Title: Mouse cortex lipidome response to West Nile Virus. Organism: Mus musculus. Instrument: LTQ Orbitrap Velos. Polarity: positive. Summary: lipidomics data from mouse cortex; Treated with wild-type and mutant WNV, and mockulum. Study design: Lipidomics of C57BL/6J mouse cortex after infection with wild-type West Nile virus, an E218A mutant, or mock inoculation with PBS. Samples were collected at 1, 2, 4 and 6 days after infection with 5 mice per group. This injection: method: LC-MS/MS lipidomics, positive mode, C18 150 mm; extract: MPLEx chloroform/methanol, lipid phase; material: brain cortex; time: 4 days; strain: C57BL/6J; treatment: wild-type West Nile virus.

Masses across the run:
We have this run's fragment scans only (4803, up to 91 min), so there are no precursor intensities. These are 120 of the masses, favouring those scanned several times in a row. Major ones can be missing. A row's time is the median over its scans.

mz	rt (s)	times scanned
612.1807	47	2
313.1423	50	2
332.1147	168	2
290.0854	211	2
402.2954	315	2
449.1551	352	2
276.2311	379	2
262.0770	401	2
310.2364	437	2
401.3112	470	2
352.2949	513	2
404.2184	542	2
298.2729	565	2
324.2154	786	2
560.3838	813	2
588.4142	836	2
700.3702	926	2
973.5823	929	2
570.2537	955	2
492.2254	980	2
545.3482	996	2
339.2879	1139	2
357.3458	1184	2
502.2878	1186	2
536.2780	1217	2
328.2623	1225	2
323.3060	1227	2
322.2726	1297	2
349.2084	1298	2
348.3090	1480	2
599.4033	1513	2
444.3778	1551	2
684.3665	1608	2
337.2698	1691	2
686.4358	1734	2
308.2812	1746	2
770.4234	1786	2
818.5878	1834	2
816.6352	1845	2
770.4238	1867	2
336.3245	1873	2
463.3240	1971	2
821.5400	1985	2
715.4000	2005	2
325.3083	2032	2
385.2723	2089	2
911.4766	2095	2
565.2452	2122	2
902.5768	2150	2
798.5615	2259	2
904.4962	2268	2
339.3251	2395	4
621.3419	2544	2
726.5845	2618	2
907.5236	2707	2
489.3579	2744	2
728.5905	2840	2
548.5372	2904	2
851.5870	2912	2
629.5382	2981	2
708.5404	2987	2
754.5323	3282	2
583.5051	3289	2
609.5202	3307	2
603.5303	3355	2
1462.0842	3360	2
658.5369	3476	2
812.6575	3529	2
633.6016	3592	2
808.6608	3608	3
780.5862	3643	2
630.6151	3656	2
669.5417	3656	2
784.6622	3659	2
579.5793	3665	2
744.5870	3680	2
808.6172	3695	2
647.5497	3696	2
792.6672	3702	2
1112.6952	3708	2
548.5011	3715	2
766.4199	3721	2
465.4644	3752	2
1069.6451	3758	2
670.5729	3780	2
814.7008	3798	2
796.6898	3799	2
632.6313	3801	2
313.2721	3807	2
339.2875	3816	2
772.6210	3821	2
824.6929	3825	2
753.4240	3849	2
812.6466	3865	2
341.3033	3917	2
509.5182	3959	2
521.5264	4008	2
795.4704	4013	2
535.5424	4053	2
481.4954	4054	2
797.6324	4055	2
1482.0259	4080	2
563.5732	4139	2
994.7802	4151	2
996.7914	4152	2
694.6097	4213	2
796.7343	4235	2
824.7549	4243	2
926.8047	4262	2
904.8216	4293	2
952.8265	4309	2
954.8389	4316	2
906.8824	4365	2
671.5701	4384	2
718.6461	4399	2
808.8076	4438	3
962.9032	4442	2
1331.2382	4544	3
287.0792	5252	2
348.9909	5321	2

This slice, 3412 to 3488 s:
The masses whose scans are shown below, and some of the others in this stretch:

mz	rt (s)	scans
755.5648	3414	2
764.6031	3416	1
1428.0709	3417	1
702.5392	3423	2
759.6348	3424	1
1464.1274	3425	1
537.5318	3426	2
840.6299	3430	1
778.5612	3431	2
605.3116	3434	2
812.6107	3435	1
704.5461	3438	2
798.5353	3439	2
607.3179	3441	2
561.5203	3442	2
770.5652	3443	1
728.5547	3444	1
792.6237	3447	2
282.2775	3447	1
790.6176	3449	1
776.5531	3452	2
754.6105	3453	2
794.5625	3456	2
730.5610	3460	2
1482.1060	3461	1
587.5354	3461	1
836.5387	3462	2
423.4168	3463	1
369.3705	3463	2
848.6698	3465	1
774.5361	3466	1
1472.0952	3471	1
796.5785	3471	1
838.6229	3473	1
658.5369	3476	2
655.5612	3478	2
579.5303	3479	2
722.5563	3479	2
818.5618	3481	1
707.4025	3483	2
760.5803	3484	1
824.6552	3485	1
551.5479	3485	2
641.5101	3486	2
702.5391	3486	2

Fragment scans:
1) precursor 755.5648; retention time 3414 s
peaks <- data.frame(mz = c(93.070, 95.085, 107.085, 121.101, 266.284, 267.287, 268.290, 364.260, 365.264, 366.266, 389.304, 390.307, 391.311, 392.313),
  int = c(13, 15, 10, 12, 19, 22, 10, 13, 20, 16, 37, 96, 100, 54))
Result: By mass alone: 121.101 C9H13+, 107.085 C8H11+, 95.085 C7H11+, 93.070 C7H9+. Formula candidates: C42H80N2O7P+ 0.13. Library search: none.

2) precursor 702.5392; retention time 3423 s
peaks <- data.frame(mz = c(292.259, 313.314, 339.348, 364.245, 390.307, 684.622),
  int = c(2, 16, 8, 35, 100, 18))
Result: Ion formula C39H77NO7P+; adduct and structure open. A better scan would help confirm this.

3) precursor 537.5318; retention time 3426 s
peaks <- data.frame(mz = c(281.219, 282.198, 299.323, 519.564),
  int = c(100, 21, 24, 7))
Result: Ion formula C34H69N2O2+; adduct and structure open. A better scan would help confirm this. Much of the strong signal is not assigned to this ion.

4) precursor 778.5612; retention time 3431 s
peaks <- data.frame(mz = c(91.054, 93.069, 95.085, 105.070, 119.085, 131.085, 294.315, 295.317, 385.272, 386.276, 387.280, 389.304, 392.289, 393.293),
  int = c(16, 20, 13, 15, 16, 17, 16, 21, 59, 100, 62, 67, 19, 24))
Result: By mass alone: 131.085 C10H11+, 119.085 C9H11+, 105.070 C8H9+, 95.085 C7H11+, 93.069 C7H9+, 91.054 C7H7+. Possible markers: 91.054 (benzyl or tropylium). Formula: undetermined. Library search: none.

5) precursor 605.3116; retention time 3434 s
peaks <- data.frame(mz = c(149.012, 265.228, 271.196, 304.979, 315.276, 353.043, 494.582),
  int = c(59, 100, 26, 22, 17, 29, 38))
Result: Likely Bis (2,4-di-tert-butylphenyl) pentaerythritol diphosphite, CC(C)(C)c1ccc(OP2OCC3(CO2)COP(Oc2ccc(C(C)(C)C)cc2C(C)(C)C)OC3)c(C(C)(C)C)c1 (C33H50O6P2, [M+H]+). A better scan would help confirm this.
Possible structures for C33H50O6P2 [M+H]+ (probability): 0.73 Bis (2,4-di-tert-butylphenyl) pentaerythritol diphosphite, CC(C)(C)c1ccc(OP2OCC3(CO2)COP(Oc2ccc(C(C)(C)C)cc2C(C)(C)C)OC3)c(C(C)(C)C)c1; 0.27 none of these
Annotated peaks: 149.012 CH11O4P2+

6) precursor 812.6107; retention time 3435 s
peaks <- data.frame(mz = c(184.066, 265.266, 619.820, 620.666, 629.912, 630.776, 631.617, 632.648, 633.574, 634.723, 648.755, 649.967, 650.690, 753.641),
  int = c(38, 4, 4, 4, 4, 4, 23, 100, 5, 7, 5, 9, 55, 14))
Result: Ion formula probably C46H87NO8P+. A better scan would help confirm this.

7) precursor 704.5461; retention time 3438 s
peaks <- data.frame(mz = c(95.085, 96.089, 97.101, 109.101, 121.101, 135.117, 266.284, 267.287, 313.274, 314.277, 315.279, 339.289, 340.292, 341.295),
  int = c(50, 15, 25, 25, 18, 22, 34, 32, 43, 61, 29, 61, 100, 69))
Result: By mass alone: 135.117 C10H15+, 121.101 C9H13+, 109.101 C8H13+, 97.101 C7H13+, 95.085 C7H11+. Formula: undetermined. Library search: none.

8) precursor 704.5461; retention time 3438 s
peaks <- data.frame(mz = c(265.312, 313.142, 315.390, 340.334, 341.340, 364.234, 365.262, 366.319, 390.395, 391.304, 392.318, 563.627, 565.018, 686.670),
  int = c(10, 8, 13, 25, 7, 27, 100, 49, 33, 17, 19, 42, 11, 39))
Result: Ion formula probably C39H77NO7P+. The selected precursor is its M+2 isotope peak.

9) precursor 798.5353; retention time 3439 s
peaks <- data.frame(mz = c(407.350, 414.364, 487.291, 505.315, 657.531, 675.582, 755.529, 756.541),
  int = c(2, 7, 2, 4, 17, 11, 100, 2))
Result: Ion formula C45H78NNaO7P+; adduct and structure open. A better scan would help confirm this.

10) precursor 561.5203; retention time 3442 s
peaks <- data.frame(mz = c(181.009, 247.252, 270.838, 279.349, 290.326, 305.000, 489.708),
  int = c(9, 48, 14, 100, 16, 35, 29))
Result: Ion formula probably C37H69O3+. A better scan would help confirm this. Much of the strong signal is not assigned to this ion.

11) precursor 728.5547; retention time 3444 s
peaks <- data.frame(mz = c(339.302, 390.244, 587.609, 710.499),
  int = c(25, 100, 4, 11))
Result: Ion formula probably C41H79NO7P+. A better scan would help confirm this.

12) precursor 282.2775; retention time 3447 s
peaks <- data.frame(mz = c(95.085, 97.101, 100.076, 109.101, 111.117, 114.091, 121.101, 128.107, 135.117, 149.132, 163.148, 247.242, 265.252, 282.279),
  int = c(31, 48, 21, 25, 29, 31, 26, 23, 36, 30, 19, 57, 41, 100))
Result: Tentatively the lipid FA 18:1 amide (C18H35NO, [M+H]+).
Annotated peaks: 95.085 C7H11+ loss of C11H25NO; 97.101 C7H13+ loss of C11H23NO; 100.076 C5H10NO+ loss of C13H26; 109.101 C8H13+ loss of C10H23NO; 111.117 C8H15+ loss of C10H21NO; 114.091 C6H12NO+ loss of C12H24; 121.101 C9H13+; 128.107 C7H14NO+ loss of C11H22; 135.117 C10H15+; 149.132 C11H17+; 247.242 C18H31+ loss of H2O + NH3; 265.252 C18H33O+ loss of NH3; 282.279 C18H36NO+ (precursor)

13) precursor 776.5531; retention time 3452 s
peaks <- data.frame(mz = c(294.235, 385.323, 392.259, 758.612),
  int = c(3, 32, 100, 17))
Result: Probably PE 40:5, C45H80NO8P, as [M+H-H2O]+. A better scan would help confirm this.
Annotated peaks: 392.259 C26H34NO2+

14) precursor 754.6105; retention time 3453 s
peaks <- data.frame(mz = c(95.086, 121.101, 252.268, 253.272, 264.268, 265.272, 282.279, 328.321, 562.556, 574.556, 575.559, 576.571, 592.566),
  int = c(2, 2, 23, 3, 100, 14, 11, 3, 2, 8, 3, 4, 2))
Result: Tentatively the lipid HexCer 38:2;O2 (C44H83NO8, [M+H]+).
Annotated peaks: 252.268 C17H34N+; 264.268 C18H34N+; 282.279 C18H36NO+; 574.556 C38H72NO2+ loss of C6H12O6; 576.571 C38H74NO2+ loss of C6H10O6

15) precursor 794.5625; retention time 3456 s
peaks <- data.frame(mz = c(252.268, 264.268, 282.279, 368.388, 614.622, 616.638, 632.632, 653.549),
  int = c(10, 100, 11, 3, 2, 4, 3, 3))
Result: Ion formula probably C45H81NO8P+. Likely class: Glycerophospholipids.
Annotated peaks: 252.268 C17H34N+; 264.268 C18H34N+; 282.279 C18H36NO+

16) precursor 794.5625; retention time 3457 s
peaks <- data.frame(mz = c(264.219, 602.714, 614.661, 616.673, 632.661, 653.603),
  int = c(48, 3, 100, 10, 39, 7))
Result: Ion formula probably C45H81NO8P+. A better scan would help confirm this. Much of the strong signal is not assigned to this ion.

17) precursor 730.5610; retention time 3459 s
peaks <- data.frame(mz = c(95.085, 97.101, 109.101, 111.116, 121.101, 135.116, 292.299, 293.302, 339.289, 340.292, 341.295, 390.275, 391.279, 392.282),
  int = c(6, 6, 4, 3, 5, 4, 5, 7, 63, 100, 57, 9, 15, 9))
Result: By mass alone: 97.101 C7H13+, 95.085 C7H11+. Formula: undetermined. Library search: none.

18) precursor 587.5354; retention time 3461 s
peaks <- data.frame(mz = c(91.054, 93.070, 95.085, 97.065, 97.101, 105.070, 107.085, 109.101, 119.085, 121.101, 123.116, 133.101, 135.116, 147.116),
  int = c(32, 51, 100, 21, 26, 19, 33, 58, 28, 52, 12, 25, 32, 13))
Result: Ion formula probably C39H71O3+.
Annotated peaks: 91.054 C7H7+; 93.070 C7H9+; 95.085 C7H11+; 97.065 C6H9O+; 97.101 C7H13+; 105.070 C8H9+; 107.085 C8H11+; 109.101 C8H13+; 119.085 C9H11+; 121.101 C9H13+; 123.116 C9H15+; 133.101 C10H13+; 135.116 C10H15+; 147.116 C11H15+

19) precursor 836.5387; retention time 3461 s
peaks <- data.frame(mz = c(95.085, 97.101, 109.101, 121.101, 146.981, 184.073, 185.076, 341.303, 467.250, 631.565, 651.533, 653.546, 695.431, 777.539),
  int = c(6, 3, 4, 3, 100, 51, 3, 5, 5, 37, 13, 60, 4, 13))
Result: Ion formula probably C46H79NO10P+.
Annotated peaks: 95.085 C7H11+; 184.073 C5H15NO4P+; 341.303 C21H41O3+; 631.565 C41H75O4+; 653.546 C43H73O4+ loss of C3H6NO6P; 777.539 C45H78O8P+ loss of CHNO2

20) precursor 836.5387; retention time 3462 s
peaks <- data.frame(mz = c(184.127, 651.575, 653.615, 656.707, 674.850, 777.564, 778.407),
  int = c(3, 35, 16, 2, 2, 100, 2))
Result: Ion formula probably C46H79NO10P+. A better scan would help confirm this.

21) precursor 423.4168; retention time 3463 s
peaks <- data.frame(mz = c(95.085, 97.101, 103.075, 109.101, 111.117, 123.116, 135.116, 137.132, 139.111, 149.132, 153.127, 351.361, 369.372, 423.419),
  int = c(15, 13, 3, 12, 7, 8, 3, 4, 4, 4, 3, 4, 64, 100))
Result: Formula candidates: C28H55O2+ 0.84. If C28H55O2+: assigned ions: 369.372 C24H49O2+, 351.361 C24H47O+, 153.127 C10H17O+, 149.132 C11H17+, 139.111 C9H15O+, 137.132 C10H17+, 135.116 C10H15+, 123.116 C9H15+, 111.117 C8H15+, 109.101 C8H13+, 103.075 C5H11O2+, 97.101 C7H13+, 95.085 C7H11+. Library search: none.

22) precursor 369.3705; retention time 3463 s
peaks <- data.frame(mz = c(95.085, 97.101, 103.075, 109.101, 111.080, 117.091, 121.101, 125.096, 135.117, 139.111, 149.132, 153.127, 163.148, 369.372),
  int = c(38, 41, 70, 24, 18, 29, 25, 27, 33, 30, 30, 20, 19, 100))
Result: Ion formula probably C24H49O2+. Likely class: Fatty Acyls.
Annotated peaks: 95.085 C7H11+; 97.101 C7H13+; 103.075 C5H11O2+; 109.101 C8H13+; 111.080 C7H11O+; 117.091 C6H13O2+; 121.101 C9H13+; 125.096 C8H13O+; 135.117 C10H15+; 139.111 C9H15O+; 149.132 C11H17+; 153.127 C10H17O+; 163.148 C12H19+; 369.372 C24H49O2+ (precursor)

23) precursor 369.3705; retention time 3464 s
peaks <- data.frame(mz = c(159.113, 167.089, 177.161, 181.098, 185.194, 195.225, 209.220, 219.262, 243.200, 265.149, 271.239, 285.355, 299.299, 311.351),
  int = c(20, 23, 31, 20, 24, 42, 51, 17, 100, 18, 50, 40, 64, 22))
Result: Ion formula probably C24H49O2+. A better scan would help confirm this. Much of the strong signal is not assigned to this ion.

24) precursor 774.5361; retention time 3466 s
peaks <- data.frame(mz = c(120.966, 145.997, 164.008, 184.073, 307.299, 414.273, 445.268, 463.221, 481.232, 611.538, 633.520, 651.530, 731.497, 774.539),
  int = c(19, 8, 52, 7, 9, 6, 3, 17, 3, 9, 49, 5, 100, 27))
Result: Ion formula probably C43H78NNaO7P+. A better scan would help confirm this.
Annotated peaks: 145.997 C2H6NNaO3P+; 164.008 C2H8NNaO4P+; 307.299 C21H39O+; 414.273 C20H42NNaO4P+; 463.221 C23H37NaO6P+; 633.520 C41H70NaO3+ loss of C2H8NO4P; 731.497 C41H73NaO7P+ loss of C2H5N; 774.539 C43H78NNaO7P+ (precursor)

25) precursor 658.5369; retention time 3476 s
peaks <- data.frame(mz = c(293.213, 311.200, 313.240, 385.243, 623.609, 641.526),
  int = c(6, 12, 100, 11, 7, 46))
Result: Ion formula probably C41H72NO5+.
Annotated peaks: 311.200 C21H27O2+; 313.240 C21H31NO+•

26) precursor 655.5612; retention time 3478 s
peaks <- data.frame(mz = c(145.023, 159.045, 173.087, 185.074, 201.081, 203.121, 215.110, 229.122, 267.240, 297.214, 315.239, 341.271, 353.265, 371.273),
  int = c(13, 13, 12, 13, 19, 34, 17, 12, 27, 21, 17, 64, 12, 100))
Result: Ion formula C43H75O4+; adduct and structure open. A better scan would help confirm this.

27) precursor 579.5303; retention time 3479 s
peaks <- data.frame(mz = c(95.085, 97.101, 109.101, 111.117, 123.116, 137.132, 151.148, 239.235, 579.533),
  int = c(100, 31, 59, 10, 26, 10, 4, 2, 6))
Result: Ion formula probably C37H71O4+.
Annotated peaks: 95.085 C7H11+; 97.101 C7H13+; 109.101 C8H13+; 111.117 C8H15+; 123.116 C9H15+; 137.132 C10H17+; 579.533 C37H71O4+ (precursor)

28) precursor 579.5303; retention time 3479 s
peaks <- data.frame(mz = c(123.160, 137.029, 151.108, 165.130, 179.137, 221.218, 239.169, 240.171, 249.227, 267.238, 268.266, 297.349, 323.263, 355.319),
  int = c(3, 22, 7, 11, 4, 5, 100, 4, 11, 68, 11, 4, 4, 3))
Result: Ion formula C37H71O4+; adduct and structure open. A better scan would help confirm this.

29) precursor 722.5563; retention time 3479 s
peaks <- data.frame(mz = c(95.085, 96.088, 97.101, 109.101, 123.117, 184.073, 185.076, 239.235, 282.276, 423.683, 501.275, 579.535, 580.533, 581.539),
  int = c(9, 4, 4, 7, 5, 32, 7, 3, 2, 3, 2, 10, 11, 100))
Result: Losses from the precursor: C2H8NO4P to 581.539. By mass alone: 123.117 C9H15+, 109.101 C8H13+, 95.085 C7H11+. Formula: undetermined. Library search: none.

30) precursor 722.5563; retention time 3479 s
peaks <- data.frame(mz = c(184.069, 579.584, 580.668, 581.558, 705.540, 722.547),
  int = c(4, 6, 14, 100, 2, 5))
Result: Ion formula probably C39H79NO8P+. The selected precursor is its M+2 isotope peak.

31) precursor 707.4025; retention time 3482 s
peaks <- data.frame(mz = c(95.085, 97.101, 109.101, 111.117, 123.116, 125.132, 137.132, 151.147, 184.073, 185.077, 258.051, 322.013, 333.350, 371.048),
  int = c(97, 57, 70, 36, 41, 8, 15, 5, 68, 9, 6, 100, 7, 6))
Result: By mass alone: 137.132 C10H17+, 125.132 C9H17+, 123.116 C9H15+, 111.117 C8H15+, 109.101 C8H13+, 97.101 C7H13+, 95.085 C7H11+. Formula candidates: C44H55N2O6+ 0.12. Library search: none.

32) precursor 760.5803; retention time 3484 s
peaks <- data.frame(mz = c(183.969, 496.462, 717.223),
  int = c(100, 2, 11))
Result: Ion formula probably C42H83NO8P+. A better scan would help confirm this. Much of the strong signal is not assigned to this ion.

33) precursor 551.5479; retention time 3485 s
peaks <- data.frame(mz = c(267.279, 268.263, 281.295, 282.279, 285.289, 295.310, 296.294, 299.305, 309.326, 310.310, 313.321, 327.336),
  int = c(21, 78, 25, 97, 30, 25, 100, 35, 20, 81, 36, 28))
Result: [M+H]+ of C35H70N2O2; a weak lead is N-[2-(hexadecanoylamino)ethyl]heptadecanamide, CCCCCCCCCCCCCCCCC(=O)NCCNC(=O)CCCCCCCCCCCCCCC or something close to it.
Annotated peaks: 267.279 C17H35N2+; 268.263 C17H34NO+; 281.295 C18H37N2+; 282.279 C18H36NO+; 285.289 C17H37N2O+; 295.310 C19H39N2+; 296.294 C19H38NO+; 299.305 C18H39N2O+; 309.326 C20H41N2+; 310.310 C20H40NO+; 313.321 C19H41N2O+; 327.336 C20H43N2O+

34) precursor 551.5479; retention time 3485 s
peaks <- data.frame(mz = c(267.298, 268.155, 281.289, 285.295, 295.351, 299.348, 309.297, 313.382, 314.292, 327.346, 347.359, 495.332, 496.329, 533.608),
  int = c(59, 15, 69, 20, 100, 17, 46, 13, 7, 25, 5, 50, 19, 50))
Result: Ion formula C35H71N2O2+; adduct and structure open. A better scan would help confirm this.

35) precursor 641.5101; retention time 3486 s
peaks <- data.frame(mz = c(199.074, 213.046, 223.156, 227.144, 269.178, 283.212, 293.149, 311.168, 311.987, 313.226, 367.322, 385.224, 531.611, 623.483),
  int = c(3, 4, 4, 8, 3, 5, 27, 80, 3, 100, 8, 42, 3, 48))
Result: Ion formula C41H69O5+; adduct and structure open. A better scan would help confirm this. Much of the strong signal is not assigned to this ion.

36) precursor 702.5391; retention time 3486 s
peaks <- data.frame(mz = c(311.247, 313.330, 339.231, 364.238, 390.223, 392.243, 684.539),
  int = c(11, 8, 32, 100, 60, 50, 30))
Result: Ion formula probably C39H77NO7P+. A better scan would help confirm this.

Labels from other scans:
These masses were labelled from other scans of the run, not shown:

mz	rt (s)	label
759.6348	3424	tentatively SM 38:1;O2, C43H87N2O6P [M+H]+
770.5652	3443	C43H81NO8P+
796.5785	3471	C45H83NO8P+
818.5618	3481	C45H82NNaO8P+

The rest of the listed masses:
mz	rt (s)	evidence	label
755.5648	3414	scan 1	unknown
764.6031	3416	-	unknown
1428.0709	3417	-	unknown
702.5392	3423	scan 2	probably C39H77NO7P+
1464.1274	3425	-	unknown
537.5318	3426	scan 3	probably C34H69N2O2+ (the spectrum may be mixed)
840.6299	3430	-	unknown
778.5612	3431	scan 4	unknown
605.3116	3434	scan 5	likely Bis (2,4-di-tert-butylphenyl) pentaerythritol diphosphite, C33H50O6P2 [M+H]+, usually a lab contaminant
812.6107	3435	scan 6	tentatively C46H87NO8P+
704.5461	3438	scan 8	perhaps an isotope peak of C39H77NO7P+
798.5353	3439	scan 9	probably C45H78NNaO7P+
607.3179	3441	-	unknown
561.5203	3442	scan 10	tentatively C37H69O3+ (the spectrum may be mixed)
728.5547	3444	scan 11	tentatively C41H79NO7P+
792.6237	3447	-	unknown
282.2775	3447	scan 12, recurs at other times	tentatively FA 18:1 amide, C18H35NO [M+H]+, usually a lab contaminant (perhaps background, or a peak's tail)
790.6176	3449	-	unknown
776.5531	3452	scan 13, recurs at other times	likely PE 40:5, C45H80NO8P [M+H-H2O]+ (perhaps background, or a peak's tail)
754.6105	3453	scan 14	tentatively HexCer 38:2;O2, C44H83NO8 [M+H]+
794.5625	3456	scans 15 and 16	tentatively C45H81NO8P+
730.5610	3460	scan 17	unknown
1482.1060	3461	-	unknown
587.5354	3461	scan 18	tentatively C39H71O3+
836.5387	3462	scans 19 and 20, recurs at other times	tentatively C46H79NO10P+ (perhaps background, or a peak's tail)
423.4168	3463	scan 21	unknown
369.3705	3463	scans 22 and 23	tentatively C24H49O2+
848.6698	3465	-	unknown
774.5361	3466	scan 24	tentatively C43H78NNaO7P+
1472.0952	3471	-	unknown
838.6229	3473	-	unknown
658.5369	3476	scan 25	tentatively C41H72NO5+
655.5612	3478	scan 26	probably C43H75O4+
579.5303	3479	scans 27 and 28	tentatively C37H71O4+
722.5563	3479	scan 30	perhaps an isotope peak of C39H79NO8P+
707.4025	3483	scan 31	unknown
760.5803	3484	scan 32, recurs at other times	tentatively C42H83NO8P+ (the spectrum may be mixed) (perhaps background, or a peak's tail)
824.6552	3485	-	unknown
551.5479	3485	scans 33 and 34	tentatively N-[2-(hexadecanoylamino)ethyl]heptadecanamide or an isomer, C35H70N2O2 [M+H]+, usually a lab contaminant
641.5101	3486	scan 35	probably C41H69O5+ (the spectrum may be mixed)
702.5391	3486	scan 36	tentatively C39H77NO7P+